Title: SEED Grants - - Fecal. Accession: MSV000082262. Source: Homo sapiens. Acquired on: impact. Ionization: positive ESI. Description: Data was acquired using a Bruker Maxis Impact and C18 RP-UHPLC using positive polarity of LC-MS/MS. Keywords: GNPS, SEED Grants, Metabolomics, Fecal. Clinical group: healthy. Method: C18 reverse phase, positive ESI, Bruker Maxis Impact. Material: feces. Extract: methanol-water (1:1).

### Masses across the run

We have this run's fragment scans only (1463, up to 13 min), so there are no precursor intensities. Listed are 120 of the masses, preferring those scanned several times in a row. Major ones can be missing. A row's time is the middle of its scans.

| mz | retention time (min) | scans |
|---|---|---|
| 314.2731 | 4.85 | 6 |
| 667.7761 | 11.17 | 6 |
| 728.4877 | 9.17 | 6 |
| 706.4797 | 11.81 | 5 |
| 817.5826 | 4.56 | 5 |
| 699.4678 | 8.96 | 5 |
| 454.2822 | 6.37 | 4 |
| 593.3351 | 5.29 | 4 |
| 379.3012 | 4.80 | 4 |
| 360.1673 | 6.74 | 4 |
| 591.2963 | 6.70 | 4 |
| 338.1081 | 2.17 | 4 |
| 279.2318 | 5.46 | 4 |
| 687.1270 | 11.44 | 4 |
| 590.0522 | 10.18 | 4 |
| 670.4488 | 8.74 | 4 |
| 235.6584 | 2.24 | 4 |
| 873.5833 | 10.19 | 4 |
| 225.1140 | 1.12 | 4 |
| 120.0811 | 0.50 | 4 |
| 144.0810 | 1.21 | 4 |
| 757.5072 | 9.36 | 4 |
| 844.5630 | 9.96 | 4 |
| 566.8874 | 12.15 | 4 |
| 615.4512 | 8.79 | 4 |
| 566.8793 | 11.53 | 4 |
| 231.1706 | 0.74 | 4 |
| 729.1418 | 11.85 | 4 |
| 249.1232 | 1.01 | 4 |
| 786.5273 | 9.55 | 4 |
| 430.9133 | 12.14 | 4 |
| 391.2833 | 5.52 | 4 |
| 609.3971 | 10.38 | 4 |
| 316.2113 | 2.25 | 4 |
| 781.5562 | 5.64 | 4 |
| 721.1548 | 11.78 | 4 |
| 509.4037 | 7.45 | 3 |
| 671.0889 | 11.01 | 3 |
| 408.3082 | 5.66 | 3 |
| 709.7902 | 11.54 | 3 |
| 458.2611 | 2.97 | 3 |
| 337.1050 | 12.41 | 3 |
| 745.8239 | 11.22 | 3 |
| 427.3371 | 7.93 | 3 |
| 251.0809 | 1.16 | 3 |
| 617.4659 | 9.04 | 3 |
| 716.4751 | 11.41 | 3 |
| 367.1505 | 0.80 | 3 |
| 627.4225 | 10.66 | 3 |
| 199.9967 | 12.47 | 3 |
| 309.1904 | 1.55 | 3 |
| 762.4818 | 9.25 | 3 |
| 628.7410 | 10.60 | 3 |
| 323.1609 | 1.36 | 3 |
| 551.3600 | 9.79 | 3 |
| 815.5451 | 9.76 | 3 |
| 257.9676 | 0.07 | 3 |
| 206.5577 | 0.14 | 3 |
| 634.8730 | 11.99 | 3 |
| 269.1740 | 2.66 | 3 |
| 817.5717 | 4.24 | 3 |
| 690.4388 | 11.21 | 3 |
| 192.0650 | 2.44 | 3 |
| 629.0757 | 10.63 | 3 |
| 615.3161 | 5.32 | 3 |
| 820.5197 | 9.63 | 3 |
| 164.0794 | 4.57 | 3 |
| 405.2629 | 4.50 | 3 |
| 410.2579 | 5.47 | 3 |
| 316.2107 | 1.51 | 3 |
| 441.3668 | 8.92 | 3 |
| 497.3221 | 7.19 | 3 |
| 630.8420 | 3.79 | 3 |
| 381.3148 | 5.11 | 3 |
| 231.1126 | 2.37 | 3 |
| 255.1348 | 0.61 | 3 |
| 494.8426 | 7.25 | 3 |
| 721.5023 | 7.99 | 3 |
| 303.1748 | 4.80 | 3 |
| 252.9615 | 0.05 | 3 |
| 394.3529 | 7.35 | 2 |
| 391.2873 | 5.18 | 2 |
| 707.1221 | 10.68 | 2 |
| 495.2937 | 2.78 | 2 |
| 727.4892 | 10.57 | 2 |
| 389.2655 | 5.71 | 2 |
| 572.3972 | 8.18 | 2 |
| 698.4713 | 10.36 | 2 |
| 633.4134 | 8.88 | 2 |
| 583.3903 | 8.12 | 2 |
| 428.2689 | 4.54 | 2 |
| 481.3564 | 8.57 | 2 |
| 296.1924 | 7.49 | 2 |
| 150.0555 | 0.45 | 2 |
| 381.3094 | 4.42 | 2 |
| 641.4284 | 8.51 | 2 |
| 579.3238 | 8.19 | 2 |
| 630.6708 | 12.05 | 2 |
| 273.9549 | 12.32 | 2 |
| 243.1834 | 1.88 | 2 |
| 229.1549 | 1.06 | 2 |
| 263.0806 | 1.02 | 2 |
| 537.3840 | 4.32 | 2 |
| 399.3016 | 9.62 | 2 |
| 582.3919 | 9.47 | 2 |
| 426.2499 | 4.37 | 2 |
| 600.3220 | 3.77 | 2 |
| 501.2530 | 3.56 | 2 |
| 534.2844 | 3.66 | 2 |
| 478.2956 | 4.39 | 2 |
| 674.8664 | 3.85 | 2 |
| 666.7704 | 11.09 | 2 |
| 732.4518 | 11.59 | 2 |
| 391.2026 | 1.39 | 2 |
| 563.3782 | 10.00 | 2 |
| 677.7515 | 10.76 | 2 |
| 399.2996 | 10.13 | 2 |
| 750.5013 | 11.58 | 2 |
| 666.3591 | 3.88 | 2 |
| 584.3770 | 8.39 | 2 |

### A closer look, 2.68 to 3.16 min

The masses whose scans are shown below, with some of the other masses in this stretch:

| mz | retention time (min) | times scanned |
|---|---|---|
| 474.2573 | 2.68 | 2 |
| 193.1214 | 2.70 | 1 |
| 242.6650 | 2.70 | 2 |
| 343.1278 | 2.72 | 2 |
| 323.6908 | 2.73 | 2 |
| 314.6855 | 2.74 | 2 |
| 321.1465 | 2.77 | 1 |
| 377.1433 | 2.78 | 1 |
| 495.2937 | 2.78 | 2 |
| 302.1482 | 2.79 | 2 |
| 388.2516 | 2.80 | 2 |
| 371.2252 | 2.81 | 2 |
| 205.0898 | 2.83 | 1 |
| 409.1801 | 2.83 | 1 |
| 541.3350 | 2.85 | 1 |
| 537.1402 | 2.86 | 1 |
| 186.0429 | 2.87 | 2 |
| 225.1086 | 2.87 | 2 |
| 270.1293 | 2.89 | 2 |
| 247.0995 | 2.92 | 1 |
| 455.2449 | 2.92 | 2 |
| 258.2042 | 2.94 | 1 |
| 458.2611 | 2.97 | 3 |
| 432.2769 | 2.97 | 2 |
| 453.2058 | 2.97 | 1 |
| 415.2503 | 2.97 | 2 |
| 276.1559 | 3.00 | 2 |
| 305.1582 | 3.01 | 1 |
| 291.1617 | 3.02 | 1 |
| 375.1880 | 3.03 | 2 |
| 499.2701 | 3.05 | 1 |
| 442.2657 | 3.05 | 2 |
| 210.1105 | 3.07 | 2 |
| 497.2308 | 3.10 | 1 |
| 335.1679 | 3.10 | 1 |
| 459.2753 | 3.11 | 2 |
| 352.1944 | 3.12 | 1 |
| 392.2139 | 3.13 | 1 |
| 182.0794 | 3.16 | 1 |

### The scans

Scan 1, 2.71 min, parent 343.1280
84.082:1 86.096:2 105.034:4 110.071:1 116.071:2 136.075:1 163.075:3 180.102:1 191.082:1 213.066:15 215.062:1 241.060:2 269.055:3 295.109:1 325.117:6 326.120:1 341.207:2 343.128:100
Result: Mass differences fit H2O to 325.117. Formula candidates: C18H19N2O5+ 0.59; C19H17F2N2O2+ 0.09. If right, neutral C18H18N2O5, [M+H]+. Under C18H19N2O5+: fragments: 325.117 C18H17N2O4+, 295.109 C17H15N2O3+, 269.055 C14H9N2O4+, 241.060 C13H9N2O3+, 213.066 C12H9N2O2+, 191.082 C10H11N2O2+, 180.102 C10H14NO2+, 163.075 C10H11O2+, 136.075 C8H10NO+, 116.071 C5H10NO2+, 105.034 C7H5O+, 86.096 C5H12N+, 84.082 C5H10N+.

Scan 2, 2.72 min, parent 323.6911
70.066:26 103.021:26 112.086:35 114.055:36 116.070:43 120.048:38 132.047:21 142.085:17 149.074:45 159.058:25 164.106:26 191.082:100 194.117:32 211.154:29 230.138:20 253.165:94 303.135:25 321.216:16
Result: Low-mass fragments fit 116.070 C5H10NO2+, 70.066 C4H8N+.

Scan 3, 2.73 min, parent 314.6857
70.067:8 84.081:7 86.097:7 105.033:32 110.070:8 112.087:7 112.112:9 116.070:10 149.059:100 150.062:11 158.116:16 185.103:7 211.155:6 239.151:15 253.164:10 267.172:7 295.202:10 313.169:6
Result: Low-mass fragments fit 112.112 C7H14N+, 86.097 C5H12N+, 84.081 C5H10N+, 70.067 C4H8N+.

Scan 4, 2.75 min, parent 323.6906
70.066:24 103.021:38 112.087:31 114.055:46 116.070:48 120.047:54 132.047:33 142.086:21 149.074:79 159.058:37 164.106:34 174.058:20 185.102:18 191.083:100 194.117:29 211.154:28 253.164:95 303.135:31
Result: Low-mass fragments fit 116.070 C5H10NO2+, 70.066 C4H8N+.

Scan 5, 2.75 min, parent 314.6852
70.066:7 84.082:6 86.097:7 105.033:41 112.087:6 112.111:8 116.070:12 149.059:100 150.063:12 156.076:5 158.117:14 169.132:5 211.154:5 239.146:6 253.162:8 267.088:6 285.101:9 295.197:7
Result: Low-mass fragments fit 112.111 C7H14N+, 86.097 C5H12N+, 84.082 C5H10N+, 70.066 C4H8N+.

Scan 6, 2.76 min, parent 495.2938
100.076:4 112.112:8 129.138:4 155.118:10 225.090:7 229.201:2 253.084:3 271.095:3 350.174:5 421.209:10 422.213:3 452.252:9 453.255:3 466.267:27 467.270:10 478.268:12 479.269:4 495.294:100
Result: C28H39N4O4+; most likely C28H38N4O4 as [M+H]+. No structure assigned. Confidence 0.75.
Possible structures for C28H38N4O4 [M+H]+ (probability):
- O=C1CC2NCCCNCCCCN(CCCN1)C(=O)CCc1ccc(O)c(c1)Oc1ccc2cc1 (in silico) 0.17
- other 0.83
Peaks:
- m/z 100.076 C5H10NO+
- m/z 112.112 C7H14N+
- m/z 129.138 C7H17N2+
- m/z 155.118 C8H15N2O+
- m/z 229.201 C11H25N4O+
- m/z 253.084 C16H13O3+
- m/z 271.095 C16H15O4+
- m/z 350.174 C22H24NO3+ (loss of C6H15N3O)
- m/z 421.209 C25H29N2O4+ (loss of C3H10N2)
- m/z 452.252 C26H34N3O4+ (loss of C2H5N)
- m/z 466.267 C27H36N3O4+ (loss of CH3N)
- m/z 478.268 C28H36N3O4+ (loss of NH3)
- m/z 495.294 C28H39N4O4+ precursor

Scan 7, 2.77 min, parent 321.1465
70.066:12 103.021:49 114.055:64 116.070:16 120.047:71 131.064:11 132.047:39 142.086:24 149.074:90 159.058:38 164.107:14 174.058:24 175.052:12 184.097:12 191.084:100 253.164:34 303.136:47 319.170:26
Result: Mass differences fit H2O to 303.136. Low-mass fragments fit 116.070 C5H10NO2+, 70.066 C4H8N+. Formula candidates: C13H25N2O5S+ 0.26.

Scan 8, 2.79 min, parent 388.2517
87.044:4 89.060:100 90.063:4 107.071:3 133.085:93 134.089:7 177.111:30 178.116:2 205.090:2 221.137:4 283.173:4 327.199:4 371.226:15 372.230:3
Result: [M+NH4]+ of C16H34O9, probably Octaethylene glycol, OCCOCCOCCOCCOCCOCCOCCOCCO. A better scan would help confirm this. Confidence 0.80.
Possible structures for C16H34O9 [M+NH4]+ (probability):
- Octaethylene glycol, OCCOCCOCCOCCOCCOCCOCCOCCO 0.80
- other 0.20
Peaks:
- m/z 89.060 C4H9O2+
- m/z 133.085 C6H13O3+
- m/z 177.111 C8H17O4+
- m/z 327.199 C14H31O8+ (loss of C2H7NO)
- m/z 371.226 C16H35O9+ (loss of NH3)

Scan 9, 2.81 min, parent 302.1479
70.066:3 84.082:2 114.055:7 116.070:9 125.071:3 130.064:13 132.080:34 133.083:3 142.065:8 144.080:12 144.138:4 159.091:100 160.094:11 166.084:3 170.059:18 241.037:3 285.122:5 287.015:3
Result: Likely trp-pro, NC(Cc1c[nH]c2ccccc12)C(=O)N1CCCC1C(=O)O or a close isomer (C16H19N3O3, [M+H]+). Confidence 0.82. Likely class: Carboxylic acids and derivatives.
Peaks:
- m/z 114.055 C5H8NO2+ (loss of C11H12N2O)
- m/z 116.070 C5H10NO2+ (loss of C11H10N2O)
- m/z 130.064 C9H8N+ (loss of C7H12N2O3)
- m/z 132.080 C9H10N+ (loss of C7H10N2O3)
- m/z 142.065 C10H8N+ (loss of C6H12N2O3)
- m/z 144.080 C10H10N+ (loss of C6H10N2O3)
- m/z 159.091 C10H11N2+ (loss of C6H9NO3)
- m/z 170.059 C11H8NO+ (loss of C5H12N2O2)
- m/z 285.122 C16H17N2O3+ (loss of NH3)

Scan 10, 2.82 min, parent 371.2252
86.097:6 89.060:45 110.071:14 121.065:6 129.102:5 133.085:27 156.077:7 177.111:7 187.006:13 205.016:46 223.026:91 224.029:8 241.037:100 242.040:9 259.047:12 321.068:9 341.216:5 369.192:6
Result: Comes out with scan 8, and the two masses fit one molecule, C16H34O9, as [M+NH4]+ there and [M+H]+ here. That would make the ion C16H35O9+.

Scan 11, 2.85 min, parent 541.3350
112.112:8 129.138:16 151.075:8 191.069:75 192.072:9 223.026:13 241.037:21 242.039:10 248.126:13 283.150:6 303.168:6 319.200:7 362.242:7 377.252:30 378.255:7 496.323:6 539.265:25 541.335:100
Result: Tentative composition C30H45N4O5+. Confidence 0.69.
Peaks:
- m/z 112.112 C7H14N+
- m/z 129.138 C7H17N2+
- m/z 151.075 C9H11O2+
- m/z 283.150 C22H19+
- m/z 303.168 C12H23N4O5+
- m/z 362.242 C20H32N3O3+ (loss of C10H13NO2)
- m/z 496.323 C29H42N3O4+ (loss of CH3NO)
- m/z 541.335 C30H45N4O5+ precursor

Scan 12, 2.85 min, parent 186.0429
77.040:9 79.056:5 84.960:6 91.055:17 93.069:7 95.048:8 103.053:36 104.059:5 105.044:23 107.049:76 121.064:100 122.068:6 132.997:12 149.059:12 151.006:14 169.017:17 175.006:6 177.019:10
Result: Mass differences fit NH3 to 169.017, H2O + NH3 to 151.006.

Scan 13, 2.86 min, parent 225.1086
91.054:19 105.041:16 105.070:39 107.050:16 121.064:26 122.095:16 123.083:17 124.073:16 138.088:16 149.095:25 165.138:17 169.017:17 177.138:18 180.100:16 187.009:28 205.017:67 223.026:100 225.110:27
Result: Low-mass fragments fit 123.083 C8H11O+.

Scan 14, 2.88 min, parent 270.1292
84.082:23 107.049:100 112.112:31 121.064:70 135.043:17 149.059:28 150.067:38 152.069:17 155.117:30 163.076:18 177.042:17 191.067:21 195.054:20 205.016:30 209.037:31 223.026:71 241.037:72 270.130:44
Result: Low-mass fragments fit 112.112 C7H14N+, 84.082 C5H10N+.

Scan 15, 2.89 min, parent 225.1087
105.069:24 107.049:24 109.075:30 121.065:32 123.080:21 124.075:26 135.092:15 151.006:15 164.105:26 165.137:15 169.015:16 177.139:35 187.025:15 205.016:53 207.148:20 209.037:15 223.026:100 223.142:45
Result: Tentative composition C10H18NaO4+. A better scan would help confirm this. Some main peaks are unassigned, so the spectrum may be mixed.

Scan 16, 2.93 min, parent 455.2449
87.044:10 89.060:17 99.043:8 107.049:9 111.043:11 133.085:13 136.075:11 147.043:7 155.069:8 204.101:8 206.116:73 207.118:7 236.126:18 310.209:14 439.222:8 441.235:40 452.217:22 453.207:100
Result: Low-mass fragments fit 89.060 C4H9O2+, 87.044 C4H7O2+.

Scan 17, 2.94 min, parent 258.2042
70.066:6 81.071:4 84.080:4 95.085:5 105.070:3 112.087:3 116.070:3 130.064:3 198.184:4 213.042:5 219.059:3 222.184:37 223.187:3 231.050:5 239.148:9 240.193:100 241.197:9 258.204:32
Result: Tentative composition C14H28NO3+. A better scan would help confirm this.

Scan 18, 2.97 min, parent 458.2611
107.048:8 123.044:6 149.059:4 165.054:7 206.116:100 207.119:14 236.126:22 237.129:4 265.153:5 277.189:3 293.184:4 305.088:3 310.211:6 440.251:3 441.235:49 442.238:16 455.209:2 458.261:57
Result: C25H36N3O5+; most likely C25H35N3O5 as [M+H]+. No structure assigned. Confidence 0.90.
Possible structures for C25H35N3O5 [M+H]+ (probability):
- O=C(CCc1ccc(O)c(O)c1)NCCCCNCCCNC(=O)CCc1ccc(O)cc1 (in silico) 0.13
- O=C(CCc1ccc(O)c(O)c1)NCCCCNCCCNC(=O)CCc1cccc(O)c1 (in silico) 0.07
- other 0.80
Peaks:
- m/z 107.048 C7H7O+
- m/z 123.044 C7H7O2+
- m/z 265.153 C14H21N2O3+ (loss of C11H15NO2)
- m/z 293.184 C16H25N2O3+ (loss of C9H11NO2)
- m/z 310.211 C16H28N3O3+ (loss of C9H8O2)
- m/z 441.235 C25H33N2O5+ (loss of NH3)
- m/z 458.261 C25H36N3O5+ precursor

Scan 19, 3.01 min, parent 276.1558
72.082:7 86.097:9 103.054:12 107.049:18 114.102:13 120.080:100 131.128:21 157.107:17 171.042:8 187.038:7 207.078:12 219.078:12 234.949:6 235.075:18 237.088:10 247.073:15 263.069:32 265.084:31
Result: Mass differences fit C6H10O5 to 114.102. Low-mass fragments fit 131.128 C5H15N4+, 86.097 C5H12N+, 72.082 C4H10N+.

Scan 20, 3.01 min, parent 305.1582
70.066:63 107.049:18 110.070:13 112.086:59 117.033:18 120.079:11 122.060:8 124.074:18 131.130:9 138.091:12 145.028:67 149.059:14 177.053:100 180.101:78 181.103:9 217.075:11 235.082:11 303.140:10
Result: Low-mass fragments fit 131.130 C5H15N4+, 70.066 C4H8N+.

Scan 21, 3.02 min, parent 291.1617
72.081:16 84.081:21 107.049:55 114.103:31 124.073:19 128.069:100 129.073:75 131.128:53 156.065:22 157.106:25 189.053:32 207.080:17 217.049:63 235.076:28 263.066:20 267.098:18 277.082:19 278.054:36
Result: Low-mass fragments fit 131.128 C5H15N4+, 84.081 C5H10N+, 72.081 C4H10N+.

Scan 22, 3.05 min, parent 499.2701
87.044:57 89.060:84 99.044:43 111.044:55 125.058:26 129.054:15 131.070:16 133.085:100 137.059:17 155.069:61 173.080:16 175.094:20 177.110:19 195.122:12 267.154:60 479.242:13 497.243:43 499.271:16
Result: Low-mass fragments fit 89.060 C4H9O2+, 87.044 C4H7O2+.

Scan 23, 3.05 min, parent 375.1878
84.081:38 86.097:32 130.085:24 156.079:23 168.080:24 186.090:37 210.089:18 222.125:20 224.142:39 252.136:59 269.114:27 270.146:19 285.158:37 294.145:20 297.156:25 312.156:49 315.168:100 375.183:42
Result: C20H27N2O5+; most likely C20H26N2O5 as [M+H]+. No structure assigned. Confidence 0.87.
Peaks:
- m/z 84.081 C5H10N+
- m/z 86.097 C5H12N+
- m/z 130.085 C6H12NO2+
- m/z 168.080 C12H10N+
- m/z 269.114 C12H17N2O5+ (loss of C8H10)
- m/z 315.168 C18H23N2O3+ (loss of C2H4O2)

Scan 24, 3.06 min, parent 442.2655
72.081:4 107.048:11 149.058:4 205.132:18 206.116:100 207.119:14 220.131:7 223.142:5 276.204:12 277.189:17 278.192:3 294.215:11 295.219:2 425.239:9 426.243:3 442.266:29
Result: Tentative composition C25H36N3O4+. A better scan would help confirm this. Confidence 0.81.
Possible structures for C25H35N3O4 [M+H]+ (probability):
- NCCCCN(CCCNC(=O)CCc1ccc(O)cc1)C(=O)CCc1ccc(O)cc1 (in silico) 0.08
- O=C(CCc1ccc(O)cc1)NCCCCNCCCNC(=O)CCc1ccc(O)cc1 (in silico) 0.03
- other 0.89
Peaks:
- m/z 72.081 C4H10N+
- m/z 107.048 C7H7O+
- m/z 206.116 C7H16N3O4+
- m/z 220.131 C8H18N3O4+
- m/z 277.189 C16H25N2O2+ (loss of C9H11NO2)

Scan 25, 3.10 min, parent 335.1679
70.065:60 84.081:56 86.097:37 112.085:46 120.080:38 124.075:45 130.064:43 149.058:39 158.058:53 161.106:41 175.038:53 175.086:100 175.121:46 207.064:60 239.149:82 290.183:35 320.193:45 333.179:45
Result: Low-mass fragments fit 86.097 C5H12N+, 84.081 C5H10N+, 70.065 C4H8N+.

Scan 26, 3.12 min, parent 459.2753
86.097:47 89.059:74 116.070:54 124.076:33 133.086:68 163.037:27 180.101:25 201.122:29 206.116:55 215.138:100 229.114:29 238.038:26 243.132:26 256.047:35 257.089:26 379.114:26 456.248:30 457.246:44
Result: Low-mass fragments fit 116.070 C5H10NO2+, 89.059 C4H9O2+, 86.097 C5H12N+.

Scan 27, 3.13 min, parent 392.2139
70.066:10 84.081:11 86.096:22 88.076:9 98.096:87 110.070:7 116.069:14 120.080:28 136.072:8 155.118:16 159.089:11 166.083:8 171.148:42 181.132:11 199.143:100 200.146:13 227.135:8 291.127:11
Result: Low-mass fragments fit 116.069 C5H10NO2+, 98.096 C6H12N+, 88.076 C4H10NO+, 86.096 C5H12N+, 84.081 C5H10N+, 70.066 C4H8N+.

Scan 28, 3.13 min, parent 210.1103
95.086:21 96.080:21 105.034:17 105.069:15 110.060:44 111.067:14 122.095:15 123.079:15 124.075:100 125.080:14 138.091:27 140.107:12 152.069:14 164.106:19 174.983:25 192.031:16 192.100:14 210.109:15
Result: Tentative composition C11H16NO3+. A better scan would help confirm this. Confidence 0.64.
Peaks:
- m/z 95.086 C7H11+ (loss of C4H5NO3)
- m/z 96.080 C6H10N+ (loss of C5H6O3)
- m/z 105.034 C7H5O+ (loss of C4H11NO2)
- m/z 105.069 C8H9+ (loss of C3H7NO3)
- m/z 110.060 C6H8NO+ (loss of C5H8O2)
- m/z 124.075 C7H10NO+ (loss of C4H6O2)
- m/z 138.091 C8H12NO+ (loss of C3H4O2)
- m/z 140.107 C8H14NO+ (loss of C3H2O2)
- m/z 164.106 C10H14NO+ (loss of CH2O2)

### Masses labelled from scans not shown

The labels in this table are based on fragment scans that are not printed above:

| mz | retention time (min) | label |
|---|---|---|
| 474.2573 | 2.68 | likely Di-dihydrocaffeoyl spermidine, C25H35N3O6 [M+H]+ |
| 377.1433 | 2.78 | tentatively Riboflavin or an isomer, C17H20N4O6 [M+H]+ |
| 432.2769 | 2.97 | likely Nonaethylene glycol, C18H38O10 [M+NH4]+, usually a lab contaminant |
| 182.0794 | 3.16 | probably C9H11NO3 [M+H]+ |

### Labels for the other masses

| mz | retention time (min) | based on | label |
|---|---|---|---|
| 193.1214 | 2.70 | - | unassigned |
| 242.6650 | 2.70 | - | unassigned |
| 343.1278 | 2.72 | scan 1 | unassigned |
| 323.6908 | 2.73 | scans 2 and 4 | unassigned |
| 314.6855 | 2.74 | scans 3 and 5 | unassigned |
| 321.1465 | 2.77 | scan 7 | unassigned |
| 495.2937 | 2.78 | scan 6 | probably C28H38N4O4 [M+H]+ |
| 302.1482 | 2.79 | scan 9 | likely trp-pro or an isomer, C16H19N3O3 [M+H]+ |
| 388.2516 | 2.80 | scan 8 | likely Octaethylene glycol, C16H34O9 [M+NH4]+, usually a lab contaminant |
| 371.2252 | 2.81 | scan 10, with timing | probably [M+H]+ of the molecule that gives 388.2516 (likely Octaethylene glycol), usually a lab contaminant |
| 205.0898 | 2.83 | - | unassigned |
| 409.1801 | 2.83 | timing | probably [M+K]+ of the molecule that gives 388.2516 (likely Octaethylene glycol), usually a lab contaminant |
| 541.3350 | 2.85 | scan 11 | tentatively C30H45N4O5+ |
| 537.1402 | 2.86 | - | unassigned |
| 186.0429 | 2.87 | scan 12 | unassigned |
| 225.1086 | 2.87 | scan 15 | tentatively C10H18NaO4+ (the spectrum may be mixed) |
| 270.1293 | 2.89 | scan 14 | unassigned |
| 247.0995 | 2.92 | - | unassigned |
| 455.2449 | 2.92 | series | likely an ethoxylated polymer, one of a series 44.026 Da apart in neutral mass |
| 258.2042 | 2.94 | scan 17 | tentatively C14H28NO3+ |
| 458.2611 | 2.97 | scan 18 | probably C25H35N3O5 [M+H]+ |
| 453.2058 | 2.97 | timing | probably [M+K]+ of the molecule that gives 432.2769 (likely Nonaethylene glycol), usually a lab contaminant |
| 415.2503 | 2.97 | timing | probably [M+H]+ of the molecule that gives 432.2769 (likely Nonaethylene glycol), usually a lab contaminant |
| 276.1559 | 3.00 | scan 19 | unassigned |
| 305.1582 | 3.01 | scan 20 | unassigned |
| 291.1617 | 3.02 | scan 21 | unassigned |
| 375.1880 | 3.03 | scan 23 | probably C20H26N2O5 [M+H]+ |
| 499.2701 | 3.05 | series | likely an ethoxylated polymer, one of a series 44.026 Da apart in neutral mass |
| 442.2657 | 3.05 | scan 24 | tentatively C25H36N3O4+ |
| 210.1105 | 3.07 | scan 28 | tentatively C11H16NO3+ |
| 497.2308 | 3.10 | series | likely an ethoxylated polymer, one of a series 44.026 Da apart in neutral mass |
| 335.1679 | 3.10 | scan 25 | unassigned |
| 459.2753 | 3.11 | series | likely an ethoxylated polymer, one of a series 44.026 Da apart in neutral mass |
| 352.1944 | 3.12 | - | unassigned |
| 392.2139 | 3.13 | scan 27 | unassigned |

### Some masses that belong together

- At 2.80 min, 3 masses probably come from one molecule, likely Octaethylene glycol (C16H34O9), usually a lab contaminant: 388.2516 [M+NH4]+, 371.2252 [M+H]+ and 409.1801 [M+K]+.
- At 2.97 min, 3 masses probably come from one molecule, likely Nonaethylene glycol (C18H38O10), usually a lab contaminant: 432.2769 [M+NH4]+, 415.2503 [M+H]+ and 453.2058 [M+K]+.